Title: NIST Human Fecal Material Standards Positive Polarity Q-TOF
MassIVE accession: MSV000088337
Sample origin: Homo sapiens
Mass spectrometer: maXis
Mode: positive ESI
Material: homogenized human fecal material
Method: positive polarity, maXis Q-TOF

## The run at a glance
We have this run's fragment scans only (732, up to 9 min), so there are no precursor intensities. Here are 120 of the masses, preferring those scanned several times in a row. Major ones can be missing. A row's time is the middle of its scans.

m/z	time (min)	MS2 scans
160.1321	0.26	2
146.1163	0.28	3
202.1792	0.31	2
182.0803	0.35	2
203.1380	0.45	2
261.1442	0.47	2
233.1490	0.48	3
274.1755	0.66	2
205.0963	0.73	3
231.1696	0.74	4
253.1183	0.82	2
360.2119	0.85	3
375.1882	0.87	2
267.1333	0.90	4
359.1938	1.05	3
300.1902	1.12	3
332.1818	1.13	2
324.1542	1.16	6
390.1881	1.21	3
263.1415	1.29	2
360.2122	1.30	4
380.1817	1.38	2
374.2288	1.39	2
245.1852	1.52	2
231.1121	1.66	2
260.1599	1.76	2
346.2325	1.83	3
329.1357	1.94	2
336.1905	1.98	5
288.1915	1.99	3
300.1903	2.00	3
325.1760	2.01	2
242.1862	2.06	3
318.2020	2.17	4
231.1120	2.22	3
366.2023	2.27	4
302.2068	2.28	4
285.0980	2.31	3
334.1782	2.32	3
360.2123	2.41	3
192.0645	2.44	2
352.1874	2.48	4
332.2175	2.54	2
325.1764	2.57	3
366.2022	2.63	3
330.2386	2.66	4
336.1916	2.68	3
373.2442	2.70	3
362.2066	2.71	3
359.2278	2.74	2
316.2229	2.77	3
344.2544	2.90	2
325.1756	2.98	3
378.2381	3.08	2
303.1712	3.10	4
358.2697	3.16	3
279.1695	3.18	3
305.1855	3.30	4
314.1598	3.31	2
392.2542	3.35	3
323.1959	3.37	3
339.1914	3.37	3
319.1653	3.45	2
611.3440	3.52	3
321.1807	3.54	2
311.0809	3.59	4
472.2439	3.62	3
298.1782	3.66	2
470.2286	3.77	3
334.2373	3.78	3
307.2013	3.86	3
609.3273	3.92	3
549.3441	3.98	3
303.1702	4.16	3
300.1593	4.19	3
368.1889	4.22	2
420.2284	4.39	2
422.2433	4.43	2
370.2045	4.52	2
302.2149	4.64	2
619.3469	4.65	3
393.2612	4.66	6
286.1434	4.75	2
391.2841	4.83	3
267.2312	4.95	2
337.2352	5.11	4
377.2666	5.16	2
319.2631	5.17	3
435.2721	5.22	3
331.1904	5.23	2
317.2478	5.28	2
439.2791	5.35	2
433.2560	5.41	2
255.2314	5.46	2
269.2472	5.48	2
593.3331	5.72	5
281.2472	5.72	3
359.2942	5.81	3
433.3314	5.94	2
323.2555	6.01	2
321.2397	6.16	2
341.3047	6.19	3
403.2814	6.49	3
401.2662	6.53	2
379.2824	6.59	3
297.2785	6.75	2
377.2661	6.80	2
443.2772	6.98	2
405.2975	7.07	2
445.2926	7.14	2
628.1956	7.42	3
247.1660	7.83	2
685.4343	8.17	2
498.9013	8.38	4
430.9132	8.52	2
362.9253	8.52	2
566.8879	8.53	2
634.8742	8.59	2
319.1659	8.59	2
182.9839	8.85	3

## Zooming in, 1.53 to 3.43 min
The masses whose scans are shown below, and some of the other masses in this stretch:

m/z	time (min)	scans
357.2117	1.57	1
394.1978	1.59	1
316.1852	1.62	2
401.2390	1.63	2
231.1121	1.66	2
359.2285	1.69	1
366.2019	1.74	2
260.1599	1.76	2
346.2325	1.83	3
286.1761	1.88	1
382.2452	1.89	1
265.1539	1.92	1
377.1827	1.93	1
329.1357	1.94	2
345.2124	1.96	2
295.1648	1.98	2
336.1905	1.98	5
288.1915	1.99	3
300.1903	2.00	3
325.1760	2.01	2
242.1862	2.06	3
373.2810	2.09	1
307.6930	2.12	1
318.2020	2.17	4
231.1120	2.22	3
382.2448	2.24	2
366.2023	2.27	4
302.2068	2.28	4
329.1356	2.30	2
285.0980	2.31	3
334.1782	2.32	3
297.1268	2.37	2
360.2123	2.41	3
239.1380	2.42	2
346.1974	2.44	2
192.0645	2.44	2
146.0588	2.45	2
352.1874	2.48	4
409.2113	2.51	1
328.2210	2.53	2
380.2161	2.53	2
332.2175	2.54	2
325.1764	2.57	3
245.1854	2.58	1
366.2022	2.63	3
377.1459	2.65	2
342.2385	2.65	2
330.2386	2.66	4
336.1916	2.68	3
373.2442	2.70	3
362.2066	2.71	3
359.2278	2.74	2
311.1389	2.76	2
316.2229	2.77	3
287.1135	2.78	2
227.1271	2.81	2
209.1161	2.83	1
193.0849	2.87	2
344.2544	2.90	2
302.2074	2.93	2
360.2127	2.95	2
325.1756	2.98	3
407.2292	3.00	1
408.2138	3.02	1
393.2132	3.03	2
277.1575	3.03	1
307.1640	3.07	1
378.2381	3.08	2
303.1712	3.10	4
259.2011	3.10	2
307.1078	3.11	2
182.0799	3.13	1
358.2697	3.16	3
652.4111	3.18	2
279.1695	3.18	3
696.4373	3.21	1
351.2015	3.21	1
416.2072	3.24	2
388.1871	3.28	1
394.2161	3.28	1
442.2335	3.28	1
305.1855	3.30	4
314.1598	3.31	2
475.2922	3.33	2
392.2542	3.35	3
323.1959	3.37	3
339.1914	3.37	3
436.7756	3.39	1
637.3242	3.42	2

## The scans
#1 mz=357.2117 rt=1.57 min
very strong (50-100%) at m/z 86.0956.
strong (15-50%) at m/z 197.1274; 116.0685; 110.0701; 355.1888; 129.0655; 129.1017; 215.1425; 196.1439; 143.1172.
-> Fragments with one fitting formula: 143.1172 C7H15N2O+, 129.1017 C6H13N2O+, 110.0701 C5H8N3+, 86.0956 C5H12N+. Commonly read as 110.0701 (histidine immonium), 86.0956 (leucine or isoleucine immonium), though other structures fit.

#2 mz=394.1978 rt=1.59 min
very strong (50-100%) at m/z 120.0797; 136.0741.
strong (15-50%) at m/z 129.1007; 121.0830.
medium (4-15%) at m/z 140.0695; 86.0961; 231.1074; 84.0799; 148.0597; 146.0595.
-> Tentative composition C19H28N3O6+. Estimated probability 0.58.
Peak assignments: m/z 84.0799 C5H10N+; m/z 86.0961 C5H12N+; m/z 129.1007 C6H13N2O+; m/z 136.0741 C8H10NO+; m/z 140.0695 C7H10NO2+; m/z 146.0595 C9H8NO+; m/z 148.0597 C5H10NO4+
Ranked candidates for C19H27N3O6 [M+H]+: Phe-Val-Glu, CC(C)C(NC(=O)C(N)Cc1ccccc1)C(=O)NC(CCC(=O)O)C(=O)O 0.22; Glu-Phe-Val, CC(C)C(NC(=O)C(Cc1ccccc1)NC(=O)C(N)CCC(=O)O)C(=O)O 0.03; none of these 0.75

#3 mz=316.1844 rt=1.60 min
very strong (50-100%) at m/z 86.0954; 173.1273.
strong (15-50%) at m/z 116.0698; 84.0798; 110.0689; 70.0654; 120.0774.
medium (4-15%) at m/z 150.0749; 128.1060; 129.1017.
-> Likely formula C14H25N3O5 ([M+H]+, ion C14H26N3O5+). Estimated probability 0.78.
Peak assignments: m/z 70.0654 C4H8N+; m/z 84.0798 C5H10N+; m/z 86.0954 C5H12N+; m/z 116.0698 C5H10NO2+; m/z 128.1060 C7H14NO+; m/z 129.1017 C6H13N2O+; m/z 150.0749 C5H12NO4+; m/z 173.1273 C8H17N2O2+

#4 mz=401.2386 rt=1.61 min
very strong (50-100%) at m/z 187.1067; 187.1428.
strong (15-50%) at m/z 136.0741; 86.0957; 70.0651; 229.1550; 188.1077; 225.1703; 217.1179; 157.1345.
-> Fragments with one fitting formula: 86.0957 C5H12N+, 70.0651 C4H8N+. Commonly read as 86.0957 (leucine or isoleucine immonium), 70.0651 (proline immonium), though other structures fit.

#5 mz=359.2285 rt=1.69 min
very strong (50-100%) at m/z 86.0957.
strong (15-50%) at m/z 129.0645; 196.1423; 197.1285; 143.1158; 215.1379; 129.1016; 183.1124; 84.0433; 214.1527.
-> Tentatively Gln-Val-Leu, CC(C)CC(NC(=O)C(NC(=O)C(N)CCC(N)=O)C(C)C)C(=O)O or a related isomer (C16H30N4O5, [M+H]+). Estimated probability 0.51.
Peak assignments: m/z 84.0433 C4H6NO+; m/z 86.0957 C5H12N+; m/z 129.0645 C5H9N2O2+; m/z 129.1016 C6H13N2O+; m/z 143.1158 C7H15N2O+; m/z 196.1423 C10H18N3O+; m/z 214.1527 C10H20N3O2+; m/z 215.1379 C10H19N2O3+

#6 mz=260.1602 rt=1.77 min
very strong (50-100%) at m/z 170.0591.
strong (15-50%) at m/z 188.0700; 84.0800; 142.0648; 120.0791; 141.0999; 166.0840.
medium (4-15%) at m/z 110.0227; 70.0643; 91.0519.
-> Fragments with one fitting formula: 110.0227 C5H4NO2+, 84.0800 C5H10N+, 70.0643 C4H8N+. Commonly read as 84.0800 (lysine or pipecolate immonium), though other structures fit.

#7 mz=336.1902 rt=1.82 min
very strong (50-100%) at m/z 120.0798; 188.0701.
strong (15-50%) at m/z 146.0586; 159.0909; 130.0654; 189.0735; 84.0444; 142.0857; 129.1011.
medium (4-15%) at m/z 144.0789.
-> Likely formula C17H25N3O4 ([M+H]+, ion C17H26N3O4+). A better scan would help confirm this. Estimated probability 0.80.
Peak assignments: m/z 84.0444 C4H6NO+; m/z 129.1011 C6H13N2O+; m/z 142.0857 C7H12NO2+; m/z 144.0789 C10H10N+; m/z 146.0586 C9H8NO+; m/z 159.0909 C10H11N2+

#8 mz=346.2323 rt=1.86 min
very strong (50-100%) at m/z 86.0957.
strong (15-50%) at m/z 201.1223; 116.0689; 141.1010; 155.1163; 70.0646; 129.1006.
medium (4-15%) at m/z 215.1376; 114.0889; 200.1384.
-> Likely formula C16H31N3O5 ([M+H]+, ion C16H32N3O5+). Estimated probability 0.74.
Peak assignments: m/z 70.0646 C4H8N+; m/z 86.0957 C5H12N+; m/z 116.0689 C5H10NO2+; m/z 129.1006 C6H13N2O+; m/z 141.1010 C7H13N2O+; m/z 155.1163 C8H15N2O+; m/z 200.1384 C9H18N3O2+; m/z 201.1223 C9H17N2O3+; m/z 215.1376 C10H19N2O3+

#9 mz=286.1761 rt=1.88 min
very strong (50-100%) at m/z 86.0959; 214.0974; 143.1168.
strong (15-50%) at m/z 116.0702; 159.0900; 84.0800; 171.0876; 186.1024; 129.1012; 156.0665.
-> Tentative composition C13H24N3O4+. Estimated probability 0.59.
Peak assignments: m/z 84.0800 C5H10N+; m/z 86.0959 C5H12N+; m/z 116.0702 C5H10NO2+; m/z 129.1012 C6H13N2O+; m/z 143.1168 C7H15N2O+; m/z 156.0665 C10H8N2+•; m/z 159.0900 C10H11N2+
Ranked candidates for C13H23N3O4 [M+H]+: CC(C)CC(N)C(=O)NCC(=O)N1CCCC1C(=O)O 0.22; Gly-Leu-Pro, CC(C)CC(NC(=O)CN)C(=O)N1CCCC1C(=O)O 0.11; Gly-Ile-Pro, CCC(C)C(NC(=O)CN)C(=O)N1CCCC1C(=O)O 0.09; Ile-Gly-Pro, CCC(C)C(N)C(=O)NCC(=O)N1CCCC1C(=O)O 0.04; none of these 0.54

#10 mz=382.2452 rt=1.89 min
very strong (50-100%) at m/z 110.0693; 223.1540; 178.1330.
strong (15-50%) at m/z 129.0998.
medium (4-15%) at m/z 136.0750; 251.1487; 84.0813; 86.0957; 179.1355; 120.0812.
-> Likely formula C18H31N5O4 ([M+H]+, ion C18H32N5O4+). Estimated probability 0.96.
Peak assignments: m/z 86.0957 C5H12N+; m/z 110.0693 C5H8N3+; m/z 136.0750 C8H10NO+; m/z 178.1330 C10H16N3+; m/z 223.1540 C11H19N4O+; m/z 251.1487 C12H19N4O2+
Ranked candidates for C18H31N5O4 [M+H]+: CCC(C)C(NC(=O)C(NC(=O)C(N)Cc1cnc[nH]1)C(C)CC)C(=O)O 0.07; CCC(C)C(NC(=O)C(N)Cc1cnc[nH]1)C(=O)NC(CC(C)C)C(=O)O 0.03; none of these 0.90

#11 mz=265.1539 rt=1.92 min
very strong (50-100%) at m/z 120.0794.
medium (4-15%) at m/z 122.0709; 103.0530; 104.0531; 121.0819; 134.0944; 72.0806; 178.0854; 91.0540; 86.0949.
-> Likely formula C14H20N2O3 ([M+H]+, ion C14H21N2O3+). A better scan would help confirm this. Estimated probability 0.85.
Peak assignments: m/z 72.0806 C4H10N+; m/z 86.0949 C5H12N+; m/z 91.0540 C7H7+; m/z 103.0530 C8H7+; m/z 122.0709 C8H10O+•; m/z 134.0944 C9H12N+; m/z 178.0854 C10H12NO2+ loss of C4H9NO
Ranked candidates for C14H20N2O3 [M+H]+: CC(C)NCC(=O)NC(Cc1ccccc1)C(=O)O 0.07; Valylphenylalanine, CC(C)C(N)C(=O)NC(Cc1ccccc1)C(=O)O 0.04; none of these 0.89

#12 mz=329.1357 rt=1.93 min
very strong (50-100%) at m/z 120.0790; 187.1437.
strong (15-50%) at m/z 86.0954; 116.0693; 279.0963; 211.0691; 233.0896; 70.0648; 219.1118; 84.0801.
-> Likely calcium adduct ion: CaC10H27NO8+. Estimated probability 0.52.

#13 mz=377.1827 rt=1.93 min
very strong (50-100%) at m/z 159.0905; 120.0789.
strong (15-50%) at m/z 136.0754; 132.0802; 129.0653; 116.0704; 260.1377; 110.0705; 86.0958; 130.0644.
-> Tentatively CC(NC(=O)C(Cc1c[nH]c2ccccc12)NC(=O)C(N)C(C)O)C(=O)O or a related isomer (C18H24N4O5, [M+H]+). Estimated probability 0.52.
Peak assignments: m/z 86.0958 C5H12N+; m/z 110.0705 C5H8N3+; m/z 116.0704 C5H10NO2+; m/z 129.0653 C5H9N2O2+; m/z 130.0644 C9H8N+; m/z 132.0802 C9H10N+; m/z 136.0754 C8H10NO+; m/z 159.0905 C10H11N2+; m/z 260.1377 C14H18N3O2+
Ranked candidates for C18H24N4O5 [M+H]+: CC(NC(=O)C(Cc1c[nH]c2ccccc12)NC(=O)C(N)C(C)O)C(=O)O 0.41; none of these 0.59

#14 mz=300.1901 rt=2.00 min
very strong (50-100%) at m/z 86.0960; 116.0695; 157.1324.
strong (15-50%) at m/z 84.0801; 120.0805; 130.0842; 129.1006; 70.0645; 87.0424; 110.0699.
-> Tentative composition C14H26N3O4+. A better scan would help confirm this. Estimated probability 0.75.
Peak assignments: m/z 70.0645 C4H8N+; m/z 84.0801 C5H10N+; m/z 86.0960 C5H12N+; m/z 87.0424 C4H7O2+; m/z 110.0699 C5H8N3+; m/z 116.0695 C5H10NO2+; m/z 129.1006 C6H13N2O+; m/z 130.0842 C6H12NO2+; m/z 157.1324 C8H17N2O+
Ranked candidates for C14H25N3O4 [M+H]+: Leu-Ala-Pro, CC(C)CC(N)C(=O)NC(C)C(=O)N1CCCC1C(=O)O 0.14; Ala-Ile-Pro, CCC(C)C(NC(=O)C(C)N)C(=O)N1CCCC1C(=O)O 0.09; Ile-Ala-Pro, CCC(C)C(N)C(=O)NC(C)C(=O)N1CCCC1C(=O)O 0.07; Ala-Leu-Pro, CC(C)CC(NC(=O)C(C)N)C(=O)N1CCCC1C(=O)O 0.06; none of these 0.64

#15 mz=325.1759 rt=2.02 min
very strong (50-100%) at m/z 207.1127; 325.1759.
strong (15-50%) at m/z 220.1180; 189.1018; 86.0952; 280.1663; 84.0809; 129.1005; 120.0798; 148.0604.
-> Likely calcium adduct ion: CaC12H31NO6+. Estimated probability 0.54.

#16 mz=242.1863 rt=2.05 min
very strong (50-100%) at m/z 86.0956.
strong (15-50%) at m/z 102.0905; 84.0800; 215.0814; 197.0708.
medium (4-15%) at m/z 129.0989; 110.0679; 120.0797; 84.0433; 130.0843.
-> Fragments with one fitting formula: 102.0905 C5H12NO+, 86.0956 C5H12N+, 84.0800 C5H10N+, 84.0433 C4H6NO+. Commonly read as 86.0956 (leucine or isoleucine immonium), 84.0800 (lysine or pipecolate immonium), though other structures fit. Candidate ion formulas, none certain: C12H24N3O2+, score 0.10.

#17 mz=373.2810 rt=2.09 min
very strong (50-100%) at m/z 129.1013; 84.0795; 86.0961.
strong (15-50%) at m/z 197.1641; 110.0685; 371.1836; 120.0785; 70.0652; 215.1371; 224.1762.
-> Likely formula C18H36N4O4 ([M+H]+, ion C18H37N4O4+). Estimated probability 0.74.
Peak assignments: m/z 70.0652 C4H8N+; m/z 84.0795 C5H10N+; m/z 86.0961 C5H12N+; m/z 129.1013 C6H13N2O+; m/z 215.1371 C10H19N2O3+
Ranked candidates for C18H36N4O4 [M+H]+: Ile-Lys-Ile, CCC(C)C(N)C(=O)NC(CCCCN)C(=O)NC(C(=O)O)C(C)CC 0.32; Ile-Lys-Leu, CCC(C)C(N)C(=O)NC(CCCCN)C(=O)NC(CC(C)C)C(=O)O 0.08; Lys-Ile-Ile, CCC(C)C(NC(=O)C(NC(=O)C(N)CCCCN)C(C)CC)C(=O)O 0.07; isoleucylisoleucyllysine, CCC(C)C(N)C(=O)NC(C(=O)NC(CCCCN)C(=O)O)C(C)CC 0.06; Leu-Lys-Leu, CC(C)CC(N)C(=O)NC(CCCCN)C(=O)NC(CC(C)C)C(=O)O 0.04; none of these 0.43

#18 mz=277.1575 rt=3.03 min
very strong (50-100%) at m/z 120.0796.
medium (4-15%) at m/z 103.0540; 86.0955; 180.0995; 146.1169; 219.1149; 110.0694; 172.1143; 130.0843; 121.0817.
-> Tentative composition C12H25N2O3S+. This spectrum alone may not be enough to confirm it. Estimated probability 0.62.
Peak assignments: m/z 86.0955 C5H12N+; m/z 103.0540 C8H7+; m/z 130.0843 C6H12NO2+; m/z 146.1169 C7H16NO2+; m/z 172.1143 C9H18NS+; m/z 180.0995 C10H14NO2+; m/z 219.1149 C9H19N2O2S+ loss of C3H6O

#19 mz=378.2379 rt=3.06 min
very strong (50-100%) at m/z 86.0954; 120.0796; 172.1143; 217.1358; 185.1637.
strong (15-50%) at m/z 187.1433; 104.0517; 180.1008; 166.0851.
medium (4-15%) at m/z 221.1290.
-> Tentatively Val-Leu-Phe, CC(C)CC(NC(=O)C(N)C(C)C)C(=O)NC(Cc1ccccc1)C(=O)O or a related isomer (C20H31N3O4, [M+H]+). Estimated probability 0.51.
Peak assignments: m/z 86.0954 C5H12N+; m/z 166.0851 C9H12NO2+; m/z 180.1008 C10H14NO2+; m/z 185.1637 C10H21N2O+; m/z 187.1433 C9H19N2O2+

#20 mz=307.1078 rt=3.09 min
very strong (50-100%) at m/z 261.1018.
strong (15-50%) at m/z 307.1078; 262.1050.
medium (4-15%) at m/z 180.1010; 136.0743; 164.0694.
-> The ion is C18H15N2O3+. A better scan would help confirm this.

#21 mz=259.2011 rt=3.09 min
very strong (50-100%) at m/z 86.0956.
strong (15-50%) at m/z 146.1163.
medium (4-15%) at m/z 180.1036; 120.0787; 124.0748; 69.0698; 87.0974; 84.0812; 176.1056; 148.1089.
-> Likely formula C13H26N2O3 ([M+H]+, ion C13H27N2O3+). A better scan would help confirm this. Estimated probability 0.77.
Peak assignments: m/z 69.0698 C5H9+; m/z 86.0956 C5H12N+; m/z 124.0748 C7H10NO+; m/z 146.1163 C7H16NO2+

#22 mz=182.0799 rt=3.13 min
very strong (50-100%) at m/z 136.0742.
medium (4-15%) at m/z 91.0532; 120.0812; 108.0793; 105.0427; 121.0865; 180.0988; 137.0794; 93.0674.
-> Likely formula C9H11NO3 ([M+H]+, ion C9H12NO3+). A better scan would help confirm this. Estimated probability 0.91.
Peak assignments: m/z 91.0532 C7H7+ loss of C2H5NO3; m/z 108.0793 C7H10N+ loss of C2H2O3; m/z 136.0742 C8H10NO+ loss of CH2O2

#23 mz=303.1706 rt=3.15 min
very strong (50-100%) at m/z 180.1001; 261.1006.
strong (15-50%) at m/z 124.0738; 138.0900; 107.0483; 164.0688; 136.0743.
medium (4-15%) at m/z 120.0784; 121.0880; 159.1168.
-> Likely formula C17H22N2O3 ([M+H]+, ion C17H23N2O3+). A better scan would help confirm this. Estimated probability 0.70.
Peak assignments: m/z 107.0483 C7H7O+; m/z 121.0880 C8H11N+•; m/z 124.0738 C7H10NO+; m/z 136.0743 C8H10NO+; m/z 138.0900 C8H12NO+; m/z 164.0688 C9H10NO2+; m/z 180.1001 C10H14NO2+

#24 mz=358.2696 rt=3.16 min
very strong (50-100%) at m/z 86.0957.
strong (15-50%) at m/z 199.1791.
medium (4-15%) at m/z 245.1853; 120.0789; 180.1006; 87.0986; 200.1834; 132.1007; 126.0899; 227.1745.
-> Likely formula C18H35N3O4 ([M+H]+, ion C18H36N3O4+). Estimated probability 0.95.
Peak assignments: m/z 86.0957 C5H12N+; m/z 126.0899 C7H12NO+; m/z 132.1007 C6H14NO2+; m/z 180.1006 C10H14NO2+; m/z 199.1791 C11H23N2O+; m/z 227.1745 C12H23N2O2+; m/z 245.1853 C15H23N3+•
Ranked candidates for C18H35N3O4 [M+H]+: Leu-leu-leu, CC(C)CC(N)C(=O)NC(CC(C)C)C(=O)NC(CC(C)C)C(=O)O 0.15; Ile-Ile-Ile, CCC(C)C(N)C(=O)NC(C(=O)NC(C(=O)O)C(C)CC)C(C)CC 0.04; none of these 0.81

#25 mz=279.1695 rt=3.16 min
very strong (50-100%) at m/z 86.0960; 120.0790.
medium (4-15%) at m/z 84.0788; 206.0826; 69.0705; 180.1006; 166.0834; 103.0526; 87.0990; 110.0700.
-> Tentatively H-Leu-Phe-OH, CC(C)CC(N)C(=O)NC(Cc1ccccc1)C(=O)O or a related isomer (C15H22N2O3, [M+H]+). A better scan would help confirm this. Estimated probability 0.53.
Peak assignments: m/z 86.0960 C5H12N+; m/z 103.0526 C8H7+; m/z 180.1006 C10H14NO2+ loss of C5H9NO
Ranked candidates for C15H22N2O3 [M+H]+: H-Leu-Phe-OH, CC(C)CC(N)C(=O)NC(Cc1ccccc1)C(=O)O 0.29; H-Ile-Phe, CCC(C)C(N)C(=O)NC(Cc1ccccc1)C(=O)O 0.18; none of these 0.53

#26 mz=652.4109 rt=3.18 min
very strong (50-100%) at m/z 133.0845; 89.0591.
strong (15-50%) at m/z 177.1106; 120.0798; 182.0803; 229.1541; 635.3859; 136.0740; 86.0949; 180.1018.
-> Tentative composition C28H62NO15+. A better scan would help confirm this. Estimated probability 0.75.
Peak assignments: m/z 89.0591 C4H9O2+; m/z 133.0845 C6H13O3+; m/z 177.1106 C8H17O4+; m/z 182.0803 C9H12NO3+

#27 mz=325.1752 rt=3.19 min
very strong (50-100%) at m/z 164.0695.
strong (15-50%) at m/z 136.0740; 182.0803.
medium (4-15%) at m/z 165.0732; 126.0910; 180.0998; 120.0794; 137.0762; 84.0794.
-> Tentative composition C16H25N2O5+. This spectrum alone may not be enough to confirm it. Estimated probability 0.72.
Peak assignments: m/z 84.0794 C5H10N+; m/z 126.0910 C7H12NO+; m/z 136.0740 C8H10NO+; m/z 164.0695 C9H10NO2+; m/z 180.0998 C10H14NO2+; m/z 182.0803 C9H12NO3+

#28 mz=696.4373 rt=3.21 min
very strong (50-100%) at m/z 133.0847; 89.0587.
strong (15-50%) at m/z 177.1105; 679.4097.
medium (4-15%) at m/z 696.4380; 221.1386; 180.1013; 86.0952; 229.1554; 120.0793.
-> Likely HO-PEG15-OH, OCCOCCOCCOCCOCCOCCOCCOCCOCCOCCOCCOCCOCCOCCOCCO (C30H62O16, [M+NH4]+). Estimated probability 0.72. Class: Organooxygen compounds.
Peak assignments: m/z 89.0587 C4H9O2+ (*CCOCCO); m/z 133.0847 C6H13O3+ (*CCOCCOCCO); m/z 177.1105 C8H17O4+ (*CCOCCOCCOCCO); m/z 221.1386 C13H19NO2+•; m/z 696.4380 C30H66NO16+ precursor
Ranked candidates for C30H62O16 [M+NH4]+: HO-PEG15-OH, OCCOCCOCCOCCOCCOCCOCCOCCOCCOCCOCCOCCOCCOCCOCCO 0.72; none of these 0.28

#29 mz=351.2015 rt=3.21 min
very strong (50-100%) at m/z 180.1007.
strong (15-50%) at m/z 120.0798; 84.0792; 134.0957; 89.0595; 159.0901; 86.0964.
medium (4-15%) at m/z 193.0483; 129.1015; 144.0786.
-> Fragments with one fitting formula: 159.0901 C10H11N2+, 134.0957 C9H12N+, 129.1015 C6H13N2O+, 89.0595 C4H9O2+, 86.0964 C5H12N+. Commonly read as 159.0901 (tryptophan immonium), 89.0595 (polyethylene glycol unit), 86.0964 (leucine or isoleucine immonium), though other structures fit.

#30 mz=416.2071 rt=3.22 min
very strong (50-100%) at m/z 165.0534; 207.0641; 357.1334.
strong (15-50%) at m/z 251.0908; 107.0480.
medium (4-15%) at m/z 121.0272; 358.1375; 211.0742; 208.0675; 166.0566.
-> Tentative composition C23H30NO6+. Estimated probability 0.55.
Peak assignments: m/z 107.0480 C7H7O+; m/z 121.0272 C7H5O2+; m/z 165.0534 C9H9O3+; m/z 207.0641 C11H11O4+; m/z 211.0742 C14H11O2+; m/z 251.0908 C16H13NO2+•

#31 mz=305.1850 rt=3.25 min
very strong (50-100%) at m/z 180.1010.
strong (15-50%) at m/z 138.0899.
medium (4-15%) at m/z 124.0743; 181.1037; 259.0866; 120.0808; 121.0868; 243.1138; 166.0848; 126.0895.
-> The ion is C17H25N2O3+. A better scan would help confirm this. Estimated probability 0.92.
Peak assignments: m/z 124.0743 C7H10NO+; m/z 126.0895 C7H12NO+; m/z 138.0899 C8H12NO+; m/z 166.0848 C9H12NO2+; m/z 180.1010 C10H14NO2+

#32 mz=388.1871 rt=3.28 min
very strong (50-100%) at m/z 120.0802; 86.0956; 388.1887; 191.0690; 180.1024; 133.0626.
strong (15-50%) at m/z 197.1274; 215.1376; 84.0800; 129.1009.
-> Fragments with one fitting formula: 86.0956 C5H12N+, 84.0800 C5H10N+. Commonly read as 86.0956 (leucine or isoleucine immonium), 84.0800 (lysine or pipecolate immonium), though other structures fit.

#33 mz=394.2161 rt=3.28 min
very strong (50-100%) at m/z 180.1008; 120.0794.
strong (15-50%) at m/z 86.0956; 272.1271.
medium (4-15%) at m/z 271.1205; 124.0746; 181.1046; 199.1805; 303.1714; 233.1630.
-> Fragments with one fitting formula: 124.0746 C7H10NO+, 86.0956 C5H12N+. Commonly read as 86.0956 (leucine or isoleucine immonium), though other structures fit.

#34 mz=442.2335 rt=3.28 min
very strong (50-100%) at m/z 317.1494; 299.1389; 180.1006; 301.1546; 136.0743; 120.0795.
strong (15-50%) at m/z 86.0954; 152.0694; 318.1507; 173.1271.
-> Candidate ion formulas, none certain: C24H32N3O5+, score 0.55. Top candidate: [M+H]+ of C24H31N3O5. Under C24H32N3O5+: fragments: 317.1494 C22H21O2+, 301.1546 C22H21O+, 299.1389 C22H19O+, 180.1006 C10H14NO2+, 173.1271 C8H17N2O2+, 152.0694 C8H10NO2+, 136.0743 C8H10NO+, 86.0954 C5H12N+.

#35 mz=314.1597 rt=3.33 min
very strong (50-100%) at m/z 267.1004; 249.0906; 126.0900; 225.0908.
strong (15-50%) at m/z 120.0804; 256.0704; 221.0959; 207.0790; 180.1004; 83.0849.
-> Fragments with one fitting formula: 83.0849 C6H11+.

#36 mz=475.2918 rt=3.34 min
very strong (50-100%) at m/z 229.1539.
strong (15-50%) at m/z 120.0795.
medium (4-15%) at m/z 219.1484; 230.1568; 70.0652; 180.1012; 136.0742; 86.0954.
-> The ion is C25H39N4O5+.

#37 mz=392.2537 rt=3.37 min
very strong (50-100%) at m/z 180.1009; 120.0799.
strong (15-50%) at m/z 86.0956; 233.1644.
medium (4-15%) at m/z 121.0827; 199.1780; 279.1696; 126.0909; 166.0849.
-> Tentatively Leu-Ile-Phe, CCC(C)C(NC(=O)C(N)CC(C)C)C(=O)NC(Cc1ccccc1)C(=O)O or a related isomer (C21H33N3O4, [M+H]+). Estimated probability 0.51.
Peak assignments: m/z 86.0956 C5H12N+; m/z 126.0909 C7H12NO+; m/z 166.0849 C9H12NO2+; m/z 180.1009 C10H14NO2+; m/z 199.1780 C11H23N2O+

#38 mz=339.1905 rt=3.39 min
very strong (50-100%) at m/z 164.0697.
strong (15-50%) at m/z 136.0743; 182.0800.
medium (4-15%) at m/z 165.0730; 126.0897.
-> Tentative composition C17H27N2O5+. Another ion of the same compound would help confirm this. Estimated probability 0.56.
Peak assignments: m/z 126.0897 C7H12NO+; m/z 136.0743 C8H10NO+; m/z 164.0697 C9H10NO2+; m/z 182.0800 C9H12NO3+

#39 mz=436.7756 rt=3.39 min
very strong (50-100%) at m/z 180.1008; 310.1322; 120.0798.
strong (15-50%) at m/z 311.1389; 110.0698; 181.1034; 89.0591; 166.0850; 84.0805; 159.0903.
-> Fragments with one fitting formula: 159.0903 C10H11N2+, 110.0698 C5H8N3+, 89.0591 C4H9O2+, 84.0805 C5H10N+. Commonly read as 159.0903 (tryptophan immonium), 110.0698 (histidine immonium), 89.0591 (polyethylene glycol unit), though other structures fit.

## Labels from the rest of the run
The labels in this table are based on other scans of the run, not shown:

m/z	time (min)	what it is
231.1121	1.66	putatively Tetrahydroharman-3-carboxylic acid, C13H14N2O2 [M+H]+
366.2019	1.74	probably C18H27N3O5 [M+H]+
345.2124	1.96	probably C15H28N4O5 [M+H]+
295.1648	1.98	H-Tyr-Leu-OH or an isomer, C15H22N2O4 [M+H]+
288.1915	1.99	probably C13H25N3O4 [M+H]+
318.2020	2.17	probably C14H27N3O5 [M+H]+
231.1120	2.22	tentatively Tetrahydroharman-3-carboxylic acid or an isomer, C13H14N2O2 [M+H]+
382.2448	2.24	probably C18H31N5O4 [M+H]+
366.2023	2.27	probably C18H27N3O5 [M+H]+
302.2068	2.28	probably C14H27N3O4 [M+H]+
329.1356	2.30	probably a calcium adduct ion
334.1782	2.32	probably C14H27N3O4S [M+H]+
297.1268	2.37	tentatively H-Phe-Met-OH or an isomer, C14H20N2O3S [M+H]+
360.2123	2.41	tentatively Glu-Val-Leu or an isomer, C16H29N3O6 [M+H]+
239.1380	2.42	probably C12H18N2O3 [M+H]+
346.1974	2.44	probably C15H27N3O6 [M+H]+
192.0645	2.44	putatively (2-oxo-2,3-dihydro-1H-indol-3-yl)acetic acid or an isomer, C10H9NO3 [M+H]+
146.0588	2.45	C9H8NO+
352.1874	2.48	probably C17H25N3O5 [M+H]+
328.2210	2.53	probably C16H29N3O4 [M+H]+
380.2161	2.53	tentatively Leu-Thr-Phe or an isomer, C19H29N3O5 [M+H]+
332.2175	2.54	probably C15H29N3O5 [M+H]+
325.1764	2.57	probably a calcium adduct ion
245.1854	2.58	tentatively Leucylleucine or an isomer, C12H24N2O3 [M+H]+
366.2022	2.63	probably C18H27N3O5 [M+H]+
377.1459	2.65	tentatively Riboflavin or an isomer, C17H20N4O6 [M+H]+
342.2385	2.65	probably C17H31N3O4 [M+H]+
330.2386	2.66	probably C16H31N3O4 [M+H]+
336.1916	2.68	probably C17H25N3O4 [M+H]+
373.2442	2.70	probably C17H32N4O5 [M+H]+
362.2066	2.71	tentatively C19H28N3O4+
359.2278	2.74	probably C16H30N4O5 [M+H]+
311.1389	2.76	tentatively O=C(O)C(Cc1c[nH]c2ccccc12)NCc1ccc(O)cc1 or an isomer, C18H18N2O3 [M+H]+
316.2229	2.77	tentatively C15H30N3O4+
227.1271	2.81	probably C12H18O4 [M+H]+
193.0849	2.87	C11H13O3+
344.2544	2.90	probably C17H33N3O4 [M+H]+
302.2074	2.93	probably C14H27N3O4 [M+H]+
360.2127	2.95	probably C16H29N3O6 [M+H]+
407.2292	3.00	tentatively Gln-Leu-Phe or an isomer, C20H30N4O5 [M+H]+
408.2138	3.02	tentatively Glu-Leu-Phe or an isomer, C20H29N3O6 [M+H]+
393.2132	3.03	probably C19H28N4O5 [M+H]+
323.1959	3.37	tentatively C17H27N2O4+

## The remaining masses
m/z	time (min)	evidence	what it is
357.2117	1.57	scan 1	unknown
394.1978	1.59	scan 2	tentatively C19H28N3O6+
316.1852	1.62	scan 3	probably C14H25N3O5 [M+H]+
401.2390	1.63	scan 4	unknown
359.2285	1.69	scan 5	tentatively Gln-Val-Leu or an isomer, C16H30N4O5 [M+H]+
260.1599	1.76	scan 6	unknown
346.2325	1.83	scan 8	probably C16H31N3O5 [M+H]+
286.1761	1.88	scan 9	tentatively C13H24N3O4+
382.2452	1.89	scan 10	probably C18H31N5O4 [M+H]+
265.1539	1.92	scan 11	probably C14H20N2O3 [M+H]+
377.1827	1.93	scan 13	tentatively CC(NC(=O)C(Cc1c[nH]c2ccccc12)NC(=O)C(N)C(C)O)C(=O)O or an isomer, C18H24N4O5 [M+H]+
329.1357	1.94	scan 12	probably a calcium adduct ion
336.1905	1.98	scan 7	probably C17H25N3O4 [M+H]+
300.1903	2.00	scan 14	tentatively C14H26N3O4+
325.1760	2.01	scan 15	probably a calcium adduct ion
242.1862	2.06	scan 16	unknown
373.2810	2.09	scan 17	probably C18H36N4O4 [M+H]+
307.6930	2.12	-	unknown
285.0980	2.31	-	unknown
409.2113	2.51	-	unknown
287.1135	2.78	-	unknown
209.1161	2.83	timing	probably [M+H-H2O]+ of the molecule that gives 227.1271 (C12H18O4)
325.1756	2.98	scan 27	tentatively C16H25N2O5+
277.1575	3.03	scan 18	tentatively C12H25N2O3S+
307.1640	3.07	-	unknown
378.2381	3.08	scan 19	tentatively Val-Leu-Phe or an isomer, C20H31N3O4 [M+H]+
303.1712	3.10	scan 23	probably C17H22N2O3 [M+H]+
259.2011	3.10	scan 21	probably C13H26N2O3 [M+H]+
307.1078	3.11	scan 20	probably C18H15N2O3+
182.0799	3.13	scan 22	probably C9H11NO3 [M+H]+
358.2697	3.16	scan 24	probably C18H35N3O4 [M+H]+
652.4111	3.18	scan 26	tentatively C28H62NO15+, in a PEG-type series, so probably a contaminant
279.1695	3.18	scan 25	tentatively H-Leu-Phe-OH or an isomer, C15H22N2O3 [M+H]+
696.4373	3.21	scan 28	likely HO-PEG15-OH, C30H62O16 [M+NH4]+, usually a lab contaminant
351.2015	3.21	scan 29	unknown
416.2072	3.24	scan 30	tentatively C23H30NO6+
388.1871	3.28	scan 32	unknown
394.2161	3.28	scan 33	unknown
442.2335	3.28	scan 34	unknown
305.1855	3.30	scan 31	probably C17H25N2O3+
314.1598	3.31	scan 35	unknown
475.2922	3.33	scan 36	probably C25H39N4O5+
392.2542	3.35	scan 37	tentatively Leu-Ile-Phe or an isomer, C21H33N3O4 [M+H]+
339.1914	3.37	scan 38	tentatively C17H27N2O5+
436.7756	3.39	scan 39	unknown
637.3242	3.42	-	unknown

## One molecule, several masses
- At 2.81 min, 2 masses probably come from one molecule, C12H18O4: 227.1271 [M+H]+ and 209.1161 [M+H-H2O]+.